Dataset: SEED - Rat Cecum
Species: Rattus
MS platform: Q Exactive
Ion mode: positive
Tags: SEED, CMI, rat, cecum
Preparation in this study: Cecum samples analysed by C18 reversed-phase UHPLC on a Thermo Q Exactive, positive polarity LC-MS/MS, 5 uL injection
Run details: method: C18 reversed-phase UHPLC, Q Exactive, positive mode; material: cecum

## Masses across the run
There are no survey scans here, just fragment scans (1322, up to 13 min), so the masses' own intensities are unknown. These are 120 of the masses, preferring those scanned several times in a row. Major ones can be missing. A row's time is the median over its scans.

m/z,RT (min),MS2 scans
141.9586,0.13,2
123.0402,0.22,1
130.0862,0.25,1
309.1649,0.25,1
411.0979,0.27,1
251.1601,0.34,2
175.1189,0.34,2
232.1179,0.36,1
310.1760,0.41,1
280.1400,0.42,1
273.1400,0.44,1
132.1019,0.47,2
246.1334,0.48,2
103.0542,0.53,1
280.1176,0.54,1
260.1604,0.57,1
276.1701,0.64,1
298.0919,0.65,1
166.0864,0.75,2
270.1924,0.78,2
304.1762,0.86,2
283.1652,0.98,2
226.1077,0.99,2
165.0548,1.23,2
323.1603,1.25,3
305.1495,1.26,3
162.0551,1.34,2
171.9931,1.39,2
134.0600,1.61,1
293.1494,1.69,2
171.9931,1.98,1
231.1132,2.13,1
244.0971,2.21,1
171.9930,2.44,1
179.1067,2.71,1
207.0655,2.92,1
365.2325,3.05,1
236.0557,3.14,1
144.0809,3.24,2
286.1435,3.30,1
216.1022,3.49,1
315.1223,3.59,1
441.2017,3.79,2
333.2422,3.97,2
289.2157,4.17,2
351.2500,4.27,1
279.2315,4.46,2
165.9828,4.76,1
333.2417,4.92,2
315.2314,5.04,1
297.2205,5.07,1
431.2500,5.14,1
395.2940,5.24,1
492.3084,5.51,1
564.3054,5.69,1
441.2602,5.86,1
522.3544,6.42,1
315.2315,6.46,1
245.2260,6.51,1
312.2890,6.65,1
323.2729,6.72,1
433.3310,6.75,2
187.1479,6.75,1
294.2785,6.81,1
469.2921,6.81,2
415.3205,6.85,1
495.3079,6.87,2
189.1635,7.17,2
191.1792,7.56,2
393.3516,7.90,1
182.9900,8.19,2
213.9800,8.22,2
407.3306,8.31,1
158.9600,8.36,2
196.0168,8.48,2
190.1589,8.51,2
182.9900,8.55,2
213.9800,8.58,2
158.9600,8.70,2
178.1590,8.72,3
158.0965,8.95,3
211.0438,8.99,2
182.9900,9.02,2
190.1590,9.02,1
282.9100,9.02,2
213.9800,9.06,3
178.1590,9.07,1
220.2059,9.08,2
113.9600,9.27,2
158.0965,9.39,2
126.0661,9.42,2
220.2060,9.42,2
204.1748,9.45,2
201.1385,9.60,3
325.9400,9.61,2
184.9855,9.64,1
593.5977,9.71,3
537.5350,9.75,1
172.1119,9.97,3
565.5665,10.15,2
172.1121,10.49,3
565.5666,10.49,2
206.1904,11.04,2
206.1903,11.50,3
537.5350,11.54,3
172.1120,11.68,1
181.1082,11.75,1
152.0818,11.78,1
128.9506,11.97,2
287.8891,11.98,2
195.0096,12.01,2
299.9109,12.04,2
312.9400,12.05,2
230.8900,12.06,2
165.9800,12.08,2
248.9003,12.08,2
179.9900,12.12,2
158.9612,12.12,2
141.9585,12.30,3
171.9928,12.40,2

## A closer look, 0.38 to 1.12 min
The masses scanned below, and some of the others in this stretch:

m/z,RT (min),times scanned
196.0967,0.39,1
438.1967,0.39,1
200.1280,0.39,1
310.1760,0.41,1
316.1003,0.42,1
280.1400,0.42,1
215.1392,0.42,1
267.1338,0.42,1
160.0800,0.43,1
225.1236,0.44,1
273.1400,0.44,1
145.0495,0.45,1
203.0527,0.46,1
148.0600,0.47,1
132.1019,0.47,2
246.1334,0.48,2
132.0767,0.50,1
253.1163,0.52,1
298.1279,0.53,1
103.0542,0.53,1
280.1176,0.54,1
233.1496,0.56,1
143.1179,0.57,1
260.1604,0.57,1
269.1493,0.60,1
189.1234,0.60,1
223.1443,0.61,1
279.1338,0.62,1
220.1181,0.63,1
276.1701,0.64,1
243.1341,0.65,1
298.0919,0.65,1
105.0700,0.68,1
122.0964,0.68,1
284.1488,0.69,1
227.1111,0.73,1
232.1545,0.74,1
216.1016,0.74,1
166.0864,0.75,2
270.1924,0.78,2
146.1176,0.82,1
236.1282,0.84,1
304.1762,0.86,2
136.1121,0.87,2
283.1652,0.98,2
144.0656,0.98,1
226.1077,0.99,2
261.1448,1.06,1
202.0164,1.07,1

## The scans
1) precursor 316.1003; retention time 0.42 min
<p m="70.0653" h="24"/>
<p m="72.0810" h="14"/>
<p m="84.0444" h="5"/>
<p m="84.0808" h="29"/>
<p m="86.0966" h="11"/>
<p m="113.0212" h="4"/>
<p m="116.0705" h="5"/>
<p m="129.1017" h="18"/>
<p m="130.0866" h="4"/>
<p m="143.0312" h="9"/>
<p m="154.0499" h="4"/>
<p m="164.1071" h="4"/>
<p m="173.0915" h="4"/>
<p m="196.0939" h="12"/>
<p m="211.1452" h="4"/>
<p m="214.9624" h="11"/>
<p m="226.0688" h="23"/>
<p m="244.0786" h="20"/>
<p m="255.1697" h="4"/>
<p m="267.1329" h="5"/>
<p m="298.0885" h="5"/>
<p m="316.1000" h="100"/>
[M+Na]+ of C11H19NO8; a weak lead is N-Acetylmuramic Acid, CC(=O)NC1C(O)OC(CO)C(O)C1OC(C)C(=O)O or something close to it. Class: Organooxygen compounds.
Structure candidates for C11H19NO8 [M+Na]+, most likely first: N-Acetylmuramic Acid, CC(=O)NC1C(O)OC(CO)C(O)C1OC(C)C(=O)O: 51%; CC(=O)NC(C=O)C(OCCC(=O)O)C(O)C(O)CO: 5%; something else: 44%
Peaks: 70.0653 = C4H8N+; 72.0810 = C4H10N+; 84.0444 = C4H6NO+; 84.0808 = C5H10N+; 86.0966 = C5H12N+; 113.0212 = C3H6NaO3+; 116.0705 = C5H10NO2+; 130.0866 = C6H12NO2+; 143.0312 = C4H8NaO4+; 154.0499 = C7H8NO3+; 164.1071 = C10H14NO+; 196.0939 = C8H15NNaO3+; 226.0688 = C8H13NNaO5+; 244.0786 = C8H15NNaO6+; 316.1000 = precursor

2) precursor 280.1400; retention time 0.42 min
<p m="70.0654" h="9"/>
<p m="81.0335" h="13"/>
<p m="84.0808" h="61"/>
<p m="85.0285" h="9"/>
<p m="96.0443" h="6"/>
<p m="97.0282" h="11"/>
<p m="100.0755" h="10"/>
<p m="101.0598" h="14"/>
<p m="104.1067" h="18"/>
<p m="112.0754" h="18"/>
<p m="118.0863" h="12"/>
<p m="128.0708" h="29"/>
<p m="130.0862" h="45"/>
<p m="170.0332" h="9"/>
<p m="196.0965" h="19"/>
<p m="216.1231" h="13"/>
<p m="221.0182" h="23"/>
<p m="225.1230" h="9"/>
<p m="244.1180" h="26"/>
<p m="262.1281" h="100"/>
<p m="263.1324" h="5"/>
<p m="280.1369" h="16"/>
C11H22NO7+; most likely C11H21NO7 as [M+H]+. No structure assigned.
Structure candidates for C11H21NO7 [M+H]+, most likely first: O=C(O)CCCCNCC(=O)C(O)C(O)C(O)CO: 8%; CC(C)C(NC(C=O)C(O)C(O)C(O)CO)C(=O)O: 5%; CC(C)C(NCC(=O)C(O)C(O)C(O)CO)C(=O)O: 3%; something else: 84%
Peaks: 70.0654 = C4H8N+; 81.0335 = C5H5O+; 84.0808 = C5H10N+; 85.0285 = C4H5O2+; 96.0443 = C5H6NO+; 97.0282 = C5H5O2+; 100.0755 = C5H10NO+; 101.0598 = C5H9O2+; 104.1067 = C5H14NO+; 112.0754 = C6H10NO+; 118.0863 = C5H12NO2+; 128.0708 = C6H10NO2+; 130.0862 = C6H12NO2+; 196.0965 = C10H14NO3+; 216.1231 = C10H18NO4+; 244.1180 = C11H18NO5+; 262.1281 = C11H20NO6+; 280.1369 = precursor

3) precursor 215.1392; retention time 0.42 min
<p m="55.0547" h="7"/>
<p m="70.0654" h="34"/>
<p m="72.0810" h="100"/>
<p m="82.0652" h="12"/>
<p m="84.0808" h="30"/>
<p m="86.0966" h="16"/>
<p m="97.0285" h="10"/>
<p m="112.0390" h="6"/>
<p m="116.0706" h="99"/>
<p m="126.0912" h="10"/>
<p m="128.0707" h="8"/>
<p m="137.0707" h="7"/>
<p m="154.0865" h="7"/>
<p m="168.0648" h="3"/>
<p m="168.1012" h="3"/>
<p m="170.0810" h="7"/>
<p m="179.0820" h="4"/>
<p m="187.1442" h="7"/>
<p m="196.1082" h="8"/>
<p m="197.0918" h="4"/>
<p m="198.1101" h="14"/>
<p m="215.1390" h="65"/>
[M+H]+ of C10H18N2O3. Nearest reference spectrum Valylproline, O=C(O)C1CCCN1C(=O)C(N)C(C)C; the fit is partial, so an isomer is as likely. Belongs to Organic acids and derivatives > Carboxylic acids and derivatives.
Peaks: 55.0547 = C4H7+; 70.0654 = C4H8N+; 72.0810 = C4H10N+; 84.0808 = C5H10N+; 86.0966 = C5H12N+; 116.0706 = C5H10NO2+; 170.0810 = C8H12NO3+; 215.1390 = precursor

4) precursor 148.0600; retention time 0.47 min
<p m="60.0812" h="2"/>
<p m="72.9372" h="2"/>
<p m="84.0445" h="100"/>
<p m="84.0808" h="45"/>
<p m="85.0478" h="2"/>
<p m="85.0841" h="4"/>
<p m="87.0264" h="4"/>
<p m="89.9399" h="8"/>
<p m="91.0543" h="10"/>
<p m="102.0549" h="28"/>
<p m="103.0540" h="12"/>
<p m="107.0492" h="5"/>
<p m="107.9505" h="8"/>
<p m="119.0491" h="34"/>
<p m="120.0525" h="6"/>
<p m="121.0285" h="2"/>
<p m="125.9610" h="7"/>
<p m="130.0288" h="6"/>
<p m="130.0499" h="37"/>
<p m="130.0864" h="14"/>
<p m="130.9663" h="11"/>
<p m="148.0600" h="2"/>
[M+H]+ of C5H9NO4: glutamic acid, NC(CCC(=O)O)C(=O)O. Class: Carboxylic acids and derivatives.
Structure candidates for C5H9NO4 [M+H]+, most likely first: glutamic acid, NC(CCC(=O)O)C(=O)O: 91%; something else: 9%
Peaks: 84.0445 = C4H6NO+; 102.0549 = C4H8NO2+; 130.0499 = C5H8NO3+; 148.0600 = precursor

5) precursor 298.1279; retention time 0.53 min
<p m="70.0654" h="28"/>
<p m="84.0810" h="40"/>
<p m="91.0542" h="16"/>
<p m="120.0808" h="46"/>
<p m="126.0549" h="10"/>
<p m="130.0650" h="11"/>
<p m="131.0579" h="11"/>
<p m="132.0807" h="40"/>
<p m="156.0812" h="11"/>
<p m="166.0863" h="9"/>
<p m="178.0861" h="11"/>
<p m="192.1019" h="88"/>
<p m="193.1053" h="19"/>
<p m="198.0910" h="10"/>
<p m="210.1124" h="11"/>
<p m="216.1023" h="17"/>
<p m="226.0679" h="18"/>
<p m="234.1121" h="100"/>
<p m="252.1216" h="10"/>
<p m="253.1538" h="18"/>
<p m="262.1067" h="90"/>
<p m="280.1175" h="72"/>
C14H20NO6+; most likely C14H19NO6 as [M+H]+. No structure assigned. Class: Carboxylic acids and derivatives.
Structure candidates for C14H19NO6 [M+H]+, most likely first: O=C(O)C(Cc1ccccc1)NCC(=O)C(O)C(O)CO: 22%; O=C(O)C(Cc1ccccc1)NCC1(O)OCC(O)C1O: 18%; O=CC(NC(Cc1ccccc1)C(=O)O)C(O)C(O)CO (in silico): 3%; something else: 57%
Peaks: 70.0654 = C4H8N+; 84.0810 = C5H10N+; 91.0542 = C7H7+; 120.0808 = C8H10N+; 126.0549 = C6H8NO2+; 130.0650 = C9H8N+; 132.0807 = C9H10N+; 156.0812 = C11H10N+; 166.0863 = C9H12NO2+; 178.0861 = C10H12NO2+; 192.1019 = C11H14NO2+; 198.0910 = C13H12NO+; 210.1124 = C11H16NO3+; 216.1023 = C13H14NO2+; 234.1121 = C13H16NO3+; 262.1067 = C14H16NO4+; 280.1175 = C14H18NO5+

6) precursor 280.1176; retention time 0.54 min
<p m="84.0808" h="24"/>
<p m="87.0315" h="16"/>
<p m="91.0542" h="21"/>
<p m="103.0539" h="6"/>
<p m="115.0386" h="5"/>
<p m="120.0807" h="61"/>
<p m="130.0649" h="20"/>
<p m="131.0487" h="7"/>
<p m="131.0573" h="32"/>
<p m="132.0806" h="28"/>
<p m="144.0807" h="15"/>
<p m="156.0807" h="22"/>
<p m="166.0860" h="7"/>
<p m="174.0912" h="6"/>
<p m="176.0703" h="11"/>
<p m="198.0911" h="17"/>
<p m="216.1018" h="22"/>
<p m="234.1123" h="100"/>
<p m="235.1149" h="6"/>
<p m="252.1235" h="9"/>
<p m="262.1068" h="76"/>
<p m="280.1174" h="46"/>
Elutes with scan 5, and the two masses fit one molecule, C14H19NO6, as [M+H]+ there and [M+H-H2O]+ here. That would make the ion C14H18NO5+.
Peaks: 84.0808 = C5H10N+; 91.0542 = C7H7+; 103.0539 = C8H7+; 115.0386 = C5H7O3+; 120.0807 = C8H10N+; 130.0649 = C9H8N+; 131.0487 = C9H7O+; 132.0806 = C9H10N+; 144.0807 = C10H10N+; 156.0807 = C11H10N+; 166.0860 = C9H12NO2+; 174.0912 = C11H12NO+; 176.0703 = C10H10NO2+; 198.0911 = C13H12NO+; 216.1018 = C13H14NO2+; 234.1123 = C13H16NO3+; 252.1235 = C13H18NO4+; 262.1068 = C14H16NO4+; 280.1174 = precursor

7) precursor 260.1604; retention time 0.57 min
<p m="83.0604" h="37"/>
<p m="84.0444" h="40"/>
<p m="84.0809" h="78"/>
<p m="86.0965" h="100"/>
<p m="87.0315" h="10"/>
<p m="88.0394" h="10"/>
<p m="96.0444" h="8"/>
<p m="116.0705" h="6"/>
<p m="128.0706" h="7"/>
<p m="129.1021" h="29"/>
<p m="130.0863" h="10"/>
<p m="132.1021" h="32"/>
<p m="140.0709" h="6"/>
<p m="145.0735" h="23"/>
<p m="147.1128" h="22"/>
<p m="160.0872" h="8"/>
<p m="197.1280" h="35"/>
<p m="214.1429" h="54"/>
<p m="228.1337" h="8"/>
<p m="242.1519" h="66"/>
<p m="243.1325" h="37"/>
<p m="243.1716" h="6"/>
C11H22N3O4+; most likely C11H21N3O4 as [M+H]+. No structure assigned. Class: Carboxylic acids and derivatives.
Peaks: 83.0604 = C4H7N2+; 84.0444 = C4H6NO+; 84.0809 = C5H10N+; 86.0965 = C5H12N+; 88.0394 = C3H6NO2+; 96.0444 = C5H6NO+; 116.0705 = C5H10NO2+; 128.0706 = C6H10NO2+; 129.1021 = C6H13N2O+; 130.0863 = C6H12NO2+; 132.1021 = C6H14NO2+; 140.0709 = C7H10NO2+; 147.1128 = C6H15N2O2+; 160.0872 = C9H10N3+; 197.1280 = C10H17N2O2+; 228.1337 = C10H18N3O3+

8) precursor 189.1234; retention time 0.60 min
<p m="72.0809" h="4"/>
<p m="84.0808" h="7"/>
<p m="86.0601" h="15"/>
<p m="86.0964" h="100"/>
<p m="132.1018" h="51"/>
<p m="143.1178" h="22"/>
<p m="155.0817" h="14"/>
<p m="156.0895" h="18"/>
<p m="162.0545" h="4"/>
C8H17N2O3+; most likely C8H16N2O3 as [M+H]+. No structure assigned. Class: Carboxylic acids and derivatives.
Structure candidates for C8H16N2O3 [M+H]+, most likely first: Gly-Ile, CCC(C)C(NC(=O)CN)C(=O)O: 15%; Gly-Leu, CC(C)CC(NC(=O)CN)C(=O)O: 12%; something else: 73%
Peaks: 72.0809 = C4H10N+; 84.0808 = C5H10N+; 86.0601 = C4H8NO+; 86.0964 = C5H12N+; 132.1018 = C6H14NO2+; 143.1178 = C7H15N2O+; 155.0817 = C7H11N2O2+

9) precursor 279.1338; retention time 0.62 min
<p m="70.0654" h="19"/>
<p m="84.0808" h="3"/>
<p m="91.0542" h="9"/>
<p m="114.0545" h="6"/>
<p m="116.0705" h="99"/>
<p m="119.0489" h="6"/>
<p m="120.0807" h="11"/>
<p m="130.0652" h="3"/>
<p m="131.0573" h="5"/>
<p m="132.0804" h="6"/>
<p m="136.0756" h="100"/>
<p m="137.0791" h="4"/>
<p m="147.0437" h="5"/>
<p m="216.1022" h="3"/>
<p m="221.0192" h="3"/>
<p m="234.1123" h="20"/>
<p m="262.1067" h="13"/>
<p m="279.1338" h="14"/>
[M+H]+ of tyrosyl-proline (C14H18N2O4); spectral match. NC(Cc1ccc(O)cc1)C(=O)N1CCCC1C(=O)O. (Organic acids and derivatives / Carboxylic acids and derivatives).
Peaks: 70.0654 = C4H8N+ pyrrolinium (proline/pyrrolidine immonium); 84.0808 = C5H10N+; 91.0542 = C7H7+ benzyl/tropylium; 114.0545 = C5H8NO2+; 116.0705 = C5H10NO2+; 119.0489 = C8H7O+; 120.0807 = C8H10N+ phenylalanine immonium; 130.0652 = C9H8N+; 132.0804 = C9H10N+; 136.0756 = C8H10NO+ tyrosine immonium; 147.0437 = C9H7O2+; 216.1022 = C13H14NO2+; 234.1123 = C13H16NO3+; 262.1067 = C14H16NO4+; 279.1338 = precursor

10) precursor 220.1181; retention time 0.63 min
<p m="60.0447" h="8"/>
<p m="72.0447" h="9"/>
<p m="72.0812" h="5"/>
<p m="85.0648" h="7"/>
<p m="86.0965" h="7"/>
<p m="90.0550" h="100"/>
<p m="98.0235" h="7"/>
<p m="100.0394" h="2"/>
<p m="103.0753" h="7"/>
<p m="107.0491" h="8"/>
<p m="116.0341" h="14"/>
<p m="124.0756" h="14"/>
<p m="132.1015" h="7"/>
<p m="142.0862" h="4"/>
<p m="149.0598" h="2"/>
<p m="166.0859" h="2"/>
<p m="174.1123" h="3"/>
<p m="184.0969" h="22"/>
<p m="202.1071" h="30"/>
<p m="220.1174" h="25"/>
[M+H]+ of pantothenic acid (C9H17NO5); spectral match. CC(C)(CO)C(O)C(=O)NCCC(=O)O. Compound class: Organooxygen compounds.
Peaks: 72.0447 = C3H6NO+; 85.0648 = C5H9O+; 86.0965 = C5H12N+; 90.0550 = C3H8NO2+; 98.0235 = C4H4NO2+; 100.0394 = C4H6NO2+; 103.0753 = C5H11O2+; 116.0341 = C4H6NO3+; 124.0756 = C7H10NO+; 142.0862 = C7H12NO2+; 166.0859 = C9H12NO2+; 174.1123 = C8H16NO3+; 184.0969 = C9H14NO3+; 202.1071 = C9H16NO4+; 220.1174 = precursor

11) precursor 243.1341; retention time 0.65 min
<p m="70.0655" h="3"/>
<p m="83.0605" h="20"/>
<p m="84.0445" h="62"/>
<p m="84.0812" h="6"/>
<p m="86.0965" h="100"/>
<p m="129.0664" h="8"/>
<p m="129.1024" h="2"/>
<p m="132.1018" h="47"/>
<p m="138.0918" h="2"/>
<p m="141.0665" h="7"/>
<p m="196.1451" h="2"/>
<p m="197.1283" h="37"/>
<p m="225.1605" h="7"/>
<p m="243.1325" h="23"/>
Appears at about the same time as scan 7, and the two masses fit one molecule, C11H21N3O4, as [M+H]+ there and [M+H-NH3]+ here. So this ion is probably C11H19N2O4+.
Peaks: 83.0605 = C4H7N2+; 84.0445 = C4H6NO+; 84.0812 = C5H10N+; 86.0965 = C5H12N+; 129.0664 = C5H9N2O2+; 132.1018 = C6H14NO2+; 141.0665 = C6H9N2O2+; 197.1283 = C10H17N2O2+; 243.1325 = precursor

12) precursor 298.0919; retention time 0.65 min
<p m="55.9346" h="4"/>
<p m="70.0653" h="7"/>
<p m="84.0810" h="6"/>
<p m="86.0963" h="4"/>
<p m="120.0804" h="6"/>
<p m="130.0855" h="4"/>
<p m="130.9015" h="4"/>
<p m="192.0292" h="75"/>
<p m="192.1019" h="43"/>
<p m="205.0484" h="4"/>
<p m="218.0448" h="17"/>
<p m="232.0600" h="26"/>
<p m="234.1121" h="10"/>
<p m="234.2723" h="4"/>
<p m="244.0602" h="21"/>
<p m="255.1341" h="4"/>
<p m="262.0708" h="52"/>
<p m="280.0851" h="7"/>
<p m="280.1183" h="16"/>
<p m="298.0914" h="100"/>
C13H16NO7+; most likely C13H15NO7 as [M+H]+. No structure assigned.
Peaks: 70.0653 = C4H8N+; 84.0810 = C5H10N+; 86.0963 = C5H12N+; 120.0804 = C8H10N+; 130.0855 = C6H12NO2+; 192.0292 = C9H6NO4+; 192.1019 = C11H14NO2+; 218.0448 = C11H8NO4+; 232.0600 = C12H10NO4+; 244.0602 = C13H10NO4+; 262.0708 = C13H12NO5+; 298.0914 = precursor

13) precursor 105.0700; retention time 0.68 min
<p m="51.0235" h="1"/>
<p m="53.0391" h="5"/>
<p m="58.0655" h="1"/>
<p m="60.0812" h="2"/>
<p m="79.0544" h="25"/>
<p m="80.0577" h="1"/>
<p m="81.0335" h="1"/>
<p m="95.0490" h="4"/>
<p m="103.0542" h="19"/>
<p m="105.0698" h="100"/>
Composition C8H9+; not identified further. May be an in-source fragment.
Peaks: 53.0391 = C4H5+; 79.0544 = C6H7+; 105.0698 = precursor

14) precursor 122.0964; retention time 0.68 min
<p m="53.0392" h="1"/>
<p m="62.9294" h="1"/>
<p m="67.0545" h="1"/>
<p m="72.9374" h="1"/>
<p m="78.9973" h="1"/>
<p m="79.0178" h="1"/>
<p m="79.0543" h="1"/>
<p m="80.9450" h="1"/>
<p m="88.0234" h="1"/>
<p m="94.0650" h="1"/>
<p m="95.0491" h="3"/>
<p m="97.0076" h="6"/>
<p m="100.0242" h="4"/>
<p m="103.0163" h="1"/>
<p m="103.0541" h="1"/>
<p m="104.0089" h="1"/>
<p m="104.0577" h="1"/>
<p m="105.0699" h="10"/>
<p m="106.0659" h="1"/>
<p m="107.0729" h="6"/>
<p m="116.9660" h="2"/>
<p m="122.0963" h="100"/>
Composition C8H12N+; not identified further. Class: Benzene and substituted derivatives. May be an in-source fragment.
Peaks: 53.0392 = C4H5+; 67.0545 = C5H7+; 79.0543 = C6H7+; 94.0650 = C6H8N+; 105.0699 = C8H9+; 106.0659 = C7H8N+; 107.0729 = C7H9N+•; 122.0963 = precursor

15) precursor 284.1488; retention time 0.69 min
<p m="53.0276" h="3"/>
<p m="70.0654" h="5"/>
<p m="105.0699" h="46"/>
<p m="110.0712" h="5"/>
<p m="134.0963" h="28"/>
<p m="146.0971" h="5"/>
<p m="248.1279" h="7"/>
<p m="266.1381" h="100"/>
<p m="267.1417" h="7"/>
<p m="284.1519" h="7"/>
C14H22NO5+; most likely C14H21NO5 as [M+H]+. No structure assigned.
Structure candidates for C14H21NO5 [M+H]+, most likely first: 3,4,5,6-tetrahydroxy-2-(2-phenylethylamino)hexanal, O=CC(NCCc1ccccc1)C(O)C(O)C(O)CO: 14%; OCC1OC(O)(CNCCc2ccccc2)C(O)C1O (in silico): 5%; OC1COC(O)(CNCCc2ccccc2)C(O)C1O (in silico): 5%; OCC1(O)OC(CNCCc2ccccc2)C(O)C1O: 3%; something else: 73%
Peaks: 70.0654 = C4H8N+; 105.0699 = C8H9+; 134.0963 = C9H12N+; 146.0971 = C10H12N+; 248.1279 = C14H18NO3+; 266.1381 = C14H20NO4+; 284.1519 = precursor

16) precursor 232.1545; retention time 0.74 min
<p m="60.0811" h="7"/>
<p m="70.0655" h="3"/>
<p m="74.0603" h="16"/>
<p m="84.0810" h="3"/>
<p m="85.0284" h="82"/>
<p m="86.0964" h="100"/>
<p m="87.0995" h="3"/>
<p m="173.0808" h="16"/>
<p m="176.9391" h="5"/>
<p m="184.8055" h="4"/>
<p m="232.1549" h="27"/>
acylcarnitine; CAR 4:0; C11H21NO4; [M+H]+.
Peaks: 60.0811 = C3H10N+; 74.0603 = C3H8NO+; 85.0284 = C4H5O2+; 86.0964 = C5H12N+; 173.0808 = C8H13O4+; 232.1549 = precursor

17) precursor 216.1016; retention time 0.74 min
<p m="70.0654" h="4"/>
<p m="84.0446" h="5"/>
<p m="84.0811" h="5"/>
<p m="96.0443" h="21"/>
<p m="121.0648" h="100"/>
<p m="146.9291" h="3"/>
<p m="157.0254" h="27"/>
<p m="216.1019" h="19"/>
C13H14NO2+; most likely C13H13NO2 as [M+H]+. No structure assigned.
Peaks: 84.0446 = C4H6NO+; 84.0811 = C5H10N+; 96.0443 = C5H6NO+; 121.0648 = C8H9O+; 216.1019 = precursor

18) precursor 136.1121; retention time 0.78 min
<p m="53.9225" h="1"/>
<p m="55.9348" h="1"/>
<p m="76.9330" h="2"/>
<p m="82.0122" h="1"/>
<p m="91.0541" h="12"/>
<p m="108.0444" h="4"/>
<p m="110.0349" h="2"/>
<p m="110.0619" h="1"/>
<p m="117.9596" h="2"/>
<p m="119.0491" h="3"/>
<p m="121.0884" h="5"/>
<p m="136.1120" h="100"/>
Composition C9H14N+; not identified further.
Peaks: 91.0541 = C7H7+; 121.0884 = C8H11N+•; 136.1120 = precursor

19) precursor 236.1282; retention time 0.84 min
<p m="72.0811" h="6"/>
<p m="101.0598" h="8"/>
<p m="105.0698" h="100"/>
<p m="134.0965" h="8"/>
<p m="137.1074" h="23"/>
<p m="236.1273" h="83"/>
Composition C13H18NO3+; not identified further.
Peaks: 72.0811 = C4H10N+; 101.0598 = C5H9O2+; 105.0698 = C8H9+; 134.0965 = C9H12N+; 236.1273 = precursor

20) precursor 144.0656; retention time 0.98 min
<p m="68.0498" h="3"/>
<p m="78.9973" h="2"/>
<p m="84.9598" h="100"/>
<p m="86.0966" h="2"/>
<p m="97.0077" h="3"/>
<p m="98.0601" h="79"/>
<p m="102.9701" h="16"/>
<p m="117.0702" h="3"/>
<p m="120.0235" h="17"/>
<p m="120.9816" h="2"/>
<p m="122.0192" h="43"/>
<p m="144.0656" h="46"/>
Best ion formula, uncertain: C6H10NO3+. The call may need more than this one scan. Some main peaks are unassigned, so the spectrum may be mixed.

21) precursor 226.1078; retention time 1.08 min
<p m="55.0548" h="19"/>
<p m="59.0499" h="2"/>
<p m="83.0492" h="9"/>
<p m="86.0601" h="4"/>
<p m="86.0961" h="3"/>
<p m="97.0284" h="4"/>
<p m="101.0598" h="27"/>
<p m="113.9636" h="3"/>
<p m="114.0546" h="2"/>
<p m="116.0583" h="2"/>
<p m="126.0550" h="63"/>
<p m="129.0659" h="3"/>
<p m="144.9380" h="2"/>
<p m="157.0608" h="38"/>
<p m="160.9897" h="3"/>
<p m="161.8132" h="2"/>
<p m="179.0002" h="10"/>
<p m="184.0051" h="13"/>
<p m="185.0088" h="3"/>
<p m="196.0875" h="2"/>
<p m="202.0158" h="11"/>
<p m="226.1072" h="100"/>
C11H16NO4+; most likely C11H15NO4 as [M+H]+. No structure assigned. This scan alone may not settle the call.
Structure candidates for C11H15NO4 [M+H]+, most likely first: 5-(3-hydroxy-2-methyl-4-oxo-1-pyridinyl)pentanoic acid, Cc1c(O)c(=O)ccn1CCCCC(=O)O: 13%; Cc1cc(O)cc(=O)n1CCCCC(=O)O (in silico): 5%; something else: 82%
Peaks: 55.0548 = C4H7+; 83.0492 = C5H7O+; 86.0601 = C4H8NO+; 86.0961 = C5H12N+; 97.0284 = C5H5O2+; 101.0598 = C5H9O2+; 126.0550 = C6H8NO2+; 226.1072 = precursor

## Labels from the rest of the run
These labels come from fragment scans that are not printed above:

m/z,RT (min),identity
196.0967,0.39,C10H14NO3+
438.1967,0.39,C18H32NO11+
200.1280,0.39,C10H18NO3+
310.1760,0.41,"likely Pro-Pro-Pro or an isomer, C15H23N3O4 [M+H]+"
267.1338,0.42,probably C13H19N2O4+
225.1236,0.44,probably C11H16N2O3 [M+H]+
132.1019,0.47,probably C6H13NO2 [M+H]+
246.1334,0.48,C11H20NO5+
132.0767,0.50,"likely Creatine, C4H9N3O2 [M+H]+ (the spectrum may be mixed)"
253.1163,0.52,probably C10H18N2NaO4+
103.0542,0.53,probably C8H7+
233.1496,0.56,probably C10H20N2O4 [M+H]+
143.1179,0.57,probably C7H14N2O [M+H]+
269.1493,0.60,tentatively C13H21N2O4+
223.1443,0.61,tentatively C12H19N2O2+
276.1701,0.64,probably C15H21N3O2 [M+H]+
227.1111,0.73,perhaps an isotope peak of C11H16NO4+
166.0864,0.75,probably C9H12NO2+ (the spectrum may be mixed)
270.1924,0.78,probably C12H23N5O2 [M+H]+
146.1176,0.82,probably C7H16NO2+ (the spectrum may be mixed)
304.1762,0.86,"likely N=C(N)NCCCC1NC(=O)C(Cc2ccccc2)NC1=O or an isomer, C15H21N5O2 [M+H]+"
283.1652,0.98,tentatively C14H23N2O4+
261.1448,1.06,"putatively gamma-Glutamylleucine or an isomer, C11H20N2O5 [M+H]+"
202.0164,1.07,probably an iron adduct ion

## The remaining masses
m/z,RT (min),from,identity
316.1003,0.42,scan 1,"tentatively N-Acetylmuramic Acid or an isomer, C11H19NO8 [M+Na]+"
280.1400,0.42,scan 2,probably C11H21NO7 [M+H]+
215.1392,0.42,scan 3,"tentatively Valylproline or an isomer, C10H18N2O3 [M+H]+"
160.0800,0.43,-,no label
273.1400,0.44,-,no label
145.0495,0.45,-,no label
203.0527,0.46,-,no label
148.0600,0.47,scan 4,"glutamic acid, C5H9NO4 [M+H]+"
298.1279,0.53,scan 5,probably C14H19NO6 [M+H]+
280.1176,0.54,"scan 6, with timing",probably [M+H-H2O]+ of the molecule that gives 298.1279 (C14H19NO6)
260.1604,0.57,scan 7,probably C11H21N3O4 [M+H]+
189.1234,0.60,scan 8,probably C8H16N2O3 [M+H]+
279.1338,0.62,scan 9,"putatively tyrosyl-proline, C14H18N2O4 [M+H]+"
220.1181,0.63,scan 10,"putatively pantothenic acid, C9H17NO5 [M+H]+"
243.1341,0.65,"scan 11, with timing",probably [M+H-NH3]+ of the molecule that gives 260.1604 (C11H21N3O4)
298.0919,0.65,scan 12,probably C13H15NO7 [M+H]+
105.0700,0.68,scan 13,C8H9+
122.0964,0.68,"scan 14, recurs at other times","C8H12N+ (perhaps background, or a peak's tail)"
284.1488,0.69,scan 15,probably C14H21NO5 [M+H]+
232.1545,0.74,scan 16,"CAR 4:0, C11H21NO4 [M+H]+"
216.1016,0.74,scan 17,probably C13H13NO2 [M+H]+
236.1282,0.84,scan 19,C13H18NO3+
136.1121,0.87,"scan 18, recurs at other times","C9H14N+ (perhaps background, or a peak's tail)"
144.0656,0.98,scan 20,tentatively C6H10NO3+ (the spectrum may be mixed)
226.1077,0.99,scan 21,probably C11H15NO4 [M+H]+

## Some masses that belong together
- At 0.53 min, 2 masses probably come from one molecule, C14H19NO6: 298.1279 [M+H]+ and 280.1176 [M+H-H2O]+.
- At 0.57 min, 2 masses probably come from one molecule, C11H21N3O4: 260.1604 [M+H]+ and 243.1341 [M+H-NH3]+.